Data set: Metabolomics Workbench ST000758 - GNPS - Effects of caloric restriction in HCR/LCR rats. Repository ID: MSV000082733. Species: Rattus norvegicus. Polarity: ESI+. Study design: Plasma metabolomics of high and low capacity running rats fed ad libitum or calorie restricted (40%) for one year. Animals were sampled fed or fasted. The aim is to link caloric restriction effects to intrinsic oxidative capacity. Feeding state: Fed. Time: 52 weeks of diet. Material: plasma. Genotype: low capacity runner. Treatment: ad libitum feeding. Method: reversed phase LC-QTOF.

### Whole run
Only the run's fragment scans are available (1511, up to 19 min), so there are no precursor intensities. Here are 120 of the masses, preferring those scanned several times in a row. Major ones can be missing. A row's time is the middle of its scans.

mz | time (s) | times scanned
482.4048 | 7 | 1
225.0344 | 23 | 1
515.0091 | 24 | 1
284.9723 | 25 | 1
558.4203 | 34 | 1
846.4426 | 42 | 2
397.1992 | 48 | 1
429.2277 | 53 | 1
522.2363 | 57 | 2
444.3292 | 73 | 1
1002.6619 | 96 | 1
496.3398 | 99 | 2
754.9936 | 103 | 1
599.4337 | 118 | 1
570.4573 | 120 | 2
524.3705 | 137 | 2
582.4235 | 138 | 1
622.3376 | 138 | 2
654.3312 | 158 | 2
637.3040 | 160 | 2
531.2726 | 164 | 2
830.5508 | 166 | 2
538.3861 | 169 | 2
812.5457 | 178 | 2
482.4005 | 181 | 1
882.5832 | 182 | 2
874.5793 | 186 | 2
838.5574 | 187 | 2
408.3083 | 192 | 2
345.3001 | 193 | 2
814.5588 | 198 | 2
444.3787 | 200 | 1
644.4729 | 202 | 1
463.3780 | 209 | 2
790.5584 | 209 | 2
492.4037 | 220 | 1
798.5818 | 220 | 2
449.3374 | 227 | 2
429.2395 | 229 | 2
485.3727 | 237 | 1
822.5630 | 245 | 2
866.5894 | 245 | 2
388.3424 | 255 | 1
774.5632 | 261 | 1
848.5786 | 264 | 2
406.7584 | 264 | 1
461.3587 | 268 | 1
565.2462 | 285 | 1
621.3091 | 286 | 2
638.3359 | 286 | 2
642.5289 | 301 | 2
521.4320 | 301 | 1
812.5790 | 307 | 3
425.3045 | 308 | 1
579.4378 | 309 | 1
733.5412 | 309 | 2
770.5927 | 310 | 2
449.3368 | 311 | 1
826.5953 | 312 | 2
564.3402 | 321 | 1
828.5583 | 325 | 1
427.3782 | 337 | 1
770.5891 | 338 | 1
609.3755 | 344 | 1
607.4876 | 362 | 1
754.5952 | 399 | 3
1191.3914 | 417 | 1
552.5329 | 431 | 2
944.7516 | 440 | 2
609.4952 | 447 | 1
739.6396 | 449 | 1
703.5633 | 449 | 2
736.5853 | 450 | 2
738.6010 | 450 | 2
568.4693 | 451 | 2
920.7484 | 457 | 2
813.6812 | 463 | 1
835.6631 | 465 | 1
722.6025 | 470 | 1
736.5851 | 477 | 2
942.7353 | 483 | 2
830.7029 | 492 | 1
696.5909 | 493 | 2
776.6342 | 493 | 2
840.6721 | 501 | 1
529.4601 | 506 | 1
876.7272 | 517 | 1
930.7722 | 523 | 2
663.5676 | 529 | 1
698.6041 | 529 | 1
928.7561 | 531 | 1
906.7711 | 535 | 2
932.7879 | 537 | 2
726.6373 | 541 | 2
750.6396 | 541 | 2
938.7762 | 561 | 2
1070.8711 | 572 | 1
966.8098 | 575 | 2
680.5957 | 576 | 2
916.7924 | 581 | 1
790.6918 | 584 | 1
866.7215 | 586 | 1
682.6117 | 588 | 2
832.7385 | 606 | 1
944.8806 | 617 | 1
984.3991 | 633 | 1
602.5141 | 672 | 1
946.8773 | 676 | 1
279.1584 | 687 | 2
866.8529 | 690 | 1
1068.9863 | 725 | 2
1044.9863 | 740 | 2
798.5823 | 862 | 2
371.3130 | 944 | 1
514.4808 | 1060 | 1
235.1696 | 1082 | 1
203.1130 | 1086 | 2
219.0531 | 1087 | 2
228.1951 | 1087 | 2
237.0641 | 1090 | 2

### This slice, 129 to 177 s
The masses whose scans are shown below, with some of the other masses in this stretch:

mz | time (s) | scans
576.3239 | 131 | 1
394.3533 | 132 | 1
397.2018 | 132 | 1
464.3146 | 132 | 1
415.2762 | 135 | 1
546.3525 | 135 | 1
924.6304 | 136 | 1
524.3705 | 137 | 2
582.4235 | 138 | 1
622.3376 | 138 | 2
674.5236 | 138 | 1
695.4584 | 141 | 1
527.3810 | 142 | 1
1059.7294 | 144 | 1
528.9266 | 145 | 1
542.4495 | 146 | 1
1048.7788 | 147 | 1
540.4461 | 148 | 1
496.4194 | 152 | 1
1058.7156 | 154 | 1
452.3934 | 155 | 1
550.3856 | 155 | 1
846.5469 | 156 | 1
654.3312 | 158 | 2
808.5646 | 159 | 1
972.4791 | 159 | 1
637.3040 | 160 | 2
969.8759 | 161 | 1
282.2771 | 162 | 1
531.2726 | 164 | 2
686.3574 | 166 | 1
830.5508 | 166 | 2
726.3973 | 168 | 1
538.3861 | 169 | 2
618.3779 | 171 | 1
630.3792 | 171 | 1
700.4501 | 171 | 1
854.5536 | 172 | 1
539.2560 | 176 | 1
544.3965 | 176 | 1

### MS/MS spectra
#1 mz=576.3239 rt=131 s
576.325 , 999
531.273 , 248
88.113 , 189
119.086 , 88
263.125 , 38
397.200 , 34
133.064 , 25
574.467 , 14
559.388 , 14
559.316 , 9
Small ions: 119.086 C9H11+, 88.113 C5H14N+.

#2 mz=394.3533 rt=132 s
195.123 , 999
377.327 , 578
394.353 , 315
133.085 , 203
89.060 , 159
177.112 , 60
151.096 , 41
Likely formula C21H44O5 ([M+NH4]+, ion C21H48NO5+). Class: Organooxygen compounds.
Ranked candidates for C21H44O5 [M+NH4]+: 2-[2-[2-(2-tridecoxyethoxy)ethoxy]ethoxy]ethanol, CCCCCCCCCCCCCOCCOCCOCCOCCO (0.26); 2-[2-[2-[2-(11-methyldodecoxy)ethoxy]ethoxy]ethoxy]ethanol, CC(C)CCCCCCCCCCOCCOCCOCCOCCO (0.03); something else (0.71)
Assigned peaks: 151.096: C6H15O4+; 195.123: C8H19O5+; 377.327: C21H45O5+ (loss of NH3); 394.353: C21H48NO5+ precursor

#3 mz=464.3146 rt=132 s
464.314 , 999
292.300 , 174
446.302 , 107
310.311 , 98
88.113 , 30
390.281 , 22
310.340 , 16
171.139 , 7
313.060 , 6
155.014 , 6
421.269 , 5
[M+H]+ of LPE O-18:2, C23H46NO6P.
Assigned peaks: 88.113: C5H14N+; 171.139: C10H19O2+; 292.300: C20H38N+; 310.311: C20H40NO+; 446.302: C23H45NO5P+ (loss of H2O); 464.314: C23H47NO6P+ precursor

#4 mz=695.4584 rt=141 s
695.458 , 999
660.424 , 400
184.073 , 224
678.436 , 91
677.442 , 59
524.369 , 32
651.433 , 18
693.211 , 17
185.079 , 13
Mass differences fit NH3 to 678.436, H2O + NH3 to 660.424.

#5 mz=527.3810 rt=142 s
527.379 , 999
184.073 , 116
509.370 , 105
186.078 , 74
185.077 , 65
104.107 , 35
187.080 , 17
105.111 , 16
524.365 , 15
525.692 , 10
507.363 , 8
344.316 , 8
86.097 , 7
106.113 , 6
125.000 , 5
Mass differences fit H2O to 509.370. Small ions: 104.107 C5H14NO+, 86.097 C5H12N+. Tentative formulas, best first: C25H56N2O7P+ 0.35.

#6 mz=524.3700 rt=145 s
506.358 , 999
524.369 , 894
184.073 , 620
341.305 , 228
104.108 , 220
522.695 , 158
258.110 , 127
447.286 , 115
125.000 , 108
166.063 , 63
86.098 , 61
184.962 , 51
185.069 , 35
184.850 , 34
Level 3: LPC 18:0 | C26H54NO7P | [M+H]+.
Assigned peaks: 104.108: C5H14NO+; 125.000: C2H6O4P+; 166.063: C5H13NO3P+; 184.073: C5H15NO4P+; 258.110: C8H21NO6P+; 341.305: C21H41O3+; 447.286: C23H44O6P+; 506.358: C26H53NO6P+ (loss of H2O); 524.369: C26H55NO7P+ precursor

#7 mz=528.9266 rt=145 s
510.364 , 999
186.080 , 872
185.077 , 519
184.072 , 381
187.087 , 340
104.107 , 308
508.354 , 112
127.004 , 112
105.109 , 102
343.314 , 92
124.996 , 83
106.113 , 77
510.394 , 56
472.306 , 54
Small ions: 127.004 C5H3O4+, 104.107 C5H14NO+.

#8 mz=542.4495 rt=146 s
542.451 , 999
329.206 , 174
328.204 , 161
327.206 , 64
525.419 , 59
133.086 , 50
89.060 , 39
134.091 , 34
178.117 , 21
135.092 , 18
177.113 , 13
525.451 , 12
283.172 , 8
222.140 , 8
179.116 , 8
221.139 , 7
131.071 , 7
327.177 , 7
Small ions: 135.092 C8H11N2+, 89.060 C4H9O2+.

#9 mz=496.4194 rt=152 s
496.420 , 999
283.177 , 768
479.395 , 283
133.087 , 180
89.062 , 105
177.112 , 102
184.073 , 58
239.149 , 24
Likely formula C26H54O7 ([M+NH4]+, ion C26H58NO7+). Class: Organooxygen compounds.
Assigned peaks: 283.177: C12H27O7+; 479.395: C26H55O7+ (loss of NH3); 496.420: C26H58NO7+ precursor

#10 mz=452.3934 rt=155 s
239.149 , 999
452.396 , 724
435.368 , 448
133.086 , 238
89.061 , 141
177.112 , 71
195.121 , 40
Likely formula C24H50O6 ([M+NH4]+, ion C24H54NO6+). Class: Organooxygen compounds.
Ranked candidates for C24H50O6 [M+NH4]+: CCCCCCCCCCCCCCOCCOCCOCCOCCOCCO (0.43); CCCCCCCCCCCCC(C)OCCOCCOCCOCCOCCO (in silico) (0.05); something else (0.52)
Assigned peaks: 239.149: C10H23O6+; 435.368: C24H51O6+ (loss of NH3); 452.396: C24H54NO6+ precursor

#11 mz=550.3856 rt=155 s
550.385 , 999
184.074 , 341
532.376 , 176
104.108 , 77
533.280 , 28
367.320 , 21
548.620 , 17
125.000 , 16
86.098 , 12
Level 3: LPC 20:1 | C28H56NO7P | [M+H]+. The chain is known only by its carbons and double bonds.
Assigned peaks: 104.108: C5H14NO+; 125.000: C2H6O4P+; 184.074: C5H15NO4P+; 367.320: C23H43O3+; 532.376: C28H55NO6P+ (loss of H2O); 550.385: C28H57NO7P+ precursor

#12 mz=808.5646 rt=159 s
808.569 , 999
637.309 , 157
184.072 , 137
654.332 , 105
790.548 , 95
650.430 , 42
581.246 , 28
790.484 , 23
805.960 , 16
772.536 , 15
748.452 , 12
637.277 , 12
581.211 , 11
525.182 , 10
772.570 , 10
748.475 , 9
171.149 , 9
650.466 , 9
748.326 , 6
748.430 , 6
Tentative composition C42H83NO11P+. A better scan would help confirm this.

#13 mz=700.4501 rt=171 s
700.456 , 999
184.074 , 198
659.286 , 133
Tentative composition C35H68NNaO9P+. This ion alone may not settle the call.

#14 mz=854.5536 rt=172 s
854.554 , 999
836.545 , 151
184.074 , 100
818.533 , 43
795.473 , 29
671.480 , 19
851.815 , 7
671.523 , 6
Tentative composition C46H81NO11P+.
Assigned peaks: 184.074: C5H15NO4P+; 671.480: C41H68O5P+; 818.533: C46H77NO9P+ (loss of 2 H2O); 836.545: C46H79NO10P+ (loss of H2O); 854.554: C46H81NO11P+ precursor

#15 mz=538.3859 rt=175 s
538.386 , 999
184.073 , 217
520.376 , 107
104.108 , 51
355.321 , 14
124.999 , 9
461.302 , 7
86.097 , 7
Level 3: LPC 19:0 | C27H56NO7P | [M+H]+. The spectrum gives chain length, not branching or attachment site.
Assigned peaks: 104.108: C5H14NO+; 184.073: C5H15NO4P+; 355.321: C22H43O3+; 520.376: C27H55NO6P+ (loss of H2O); 538.386: C27H57NO7P+ precursor

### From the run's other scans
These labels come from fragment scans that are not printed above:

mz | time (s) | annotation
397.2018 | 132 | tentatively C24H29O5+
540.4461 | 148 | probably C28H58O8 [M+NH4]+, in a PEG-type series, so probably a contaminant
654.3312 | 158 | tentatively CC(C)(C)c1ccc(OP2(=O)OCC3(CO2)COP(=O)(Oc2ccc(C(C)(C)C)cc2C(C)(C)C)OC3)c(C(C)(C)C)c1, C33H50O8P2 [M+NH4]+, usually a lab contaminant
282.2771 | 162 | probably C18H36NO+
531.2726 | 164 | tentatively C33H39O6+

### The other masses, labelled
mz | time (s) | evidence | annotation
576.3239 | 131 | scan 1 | unlabelled
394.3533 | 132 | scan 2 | probably C21H44O5 [M+NH4]+
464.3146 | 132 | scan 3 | LPE O-18:2, C23H46NO6P [M+H]+
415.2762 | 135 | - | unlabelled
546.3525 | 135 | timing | probably [M+Na]+ of the molecule that gives 524.3705 (LPC 18:0)
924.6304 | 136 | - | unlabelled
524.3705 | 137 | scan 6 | LPC 18:0, C26H54NO7P [M+H]+
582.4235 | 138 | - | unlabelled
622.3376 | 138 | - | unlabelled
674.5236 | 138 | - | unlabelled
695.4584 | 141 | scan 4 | unlabelled
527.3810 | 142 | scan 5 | unlabelled
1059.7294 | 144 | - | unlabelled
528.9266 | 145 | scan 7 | unlabelled
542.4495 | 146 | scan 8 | unlabelled
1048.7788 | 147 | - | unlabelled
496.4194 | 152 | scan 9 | probably C26H54O7 [M+NH4]+, in a PEG-type series, so probably a contaminant
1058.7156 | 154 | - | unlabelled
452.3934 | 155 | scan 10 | probably C24H50O6 [M+NH4]+, in a PEG-type series, so probably a contaminant
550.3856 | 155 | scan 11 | LPC 20:1, C28H56NO7P [M+H]+
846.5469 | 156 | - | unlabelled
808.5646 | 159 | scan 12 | tentatively C42H83NO11P+
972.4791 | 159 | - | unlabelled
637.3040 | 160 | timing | probably [M+H]+ of the molecule that gives 654.3312 (C33H50O8P2), usually a lab contaminant
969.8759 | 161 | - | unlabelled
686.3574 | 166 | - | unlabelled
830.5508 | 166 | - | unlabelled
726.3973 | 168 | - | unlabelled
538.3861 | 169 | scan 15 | LPC 19:0, C27H56NO7P [M+H]+
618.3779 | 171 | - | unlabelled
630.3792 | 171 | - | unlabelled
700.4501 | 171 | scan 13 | tentatively C35H68NNaO9P+
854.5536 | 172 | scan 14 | tentatively C46H81NO11P+
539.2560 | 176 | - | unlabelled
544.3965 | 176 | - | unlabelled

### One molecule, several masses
- At 137 s, 2 masses probably come from one molecule, LPC 18:0 (C26H54NO7P): 524.3705 [M+H]+ and 546.3525 [M+Na]+.
- At 158 s, 2 masses probably come from one molecule, tentatively CC(C)(C)c1ccc(OP2(=O)OCC3(CO2)COP(=O)(Oc2ccc(C(C)(C)C)cc2C(C)(C)C)OC3)c(C(C)(C)C)c1 (C33H50O8P2), usually a lab contaminant: 654.3312 [M+NH4]+ and 637.3040 [M+H]+.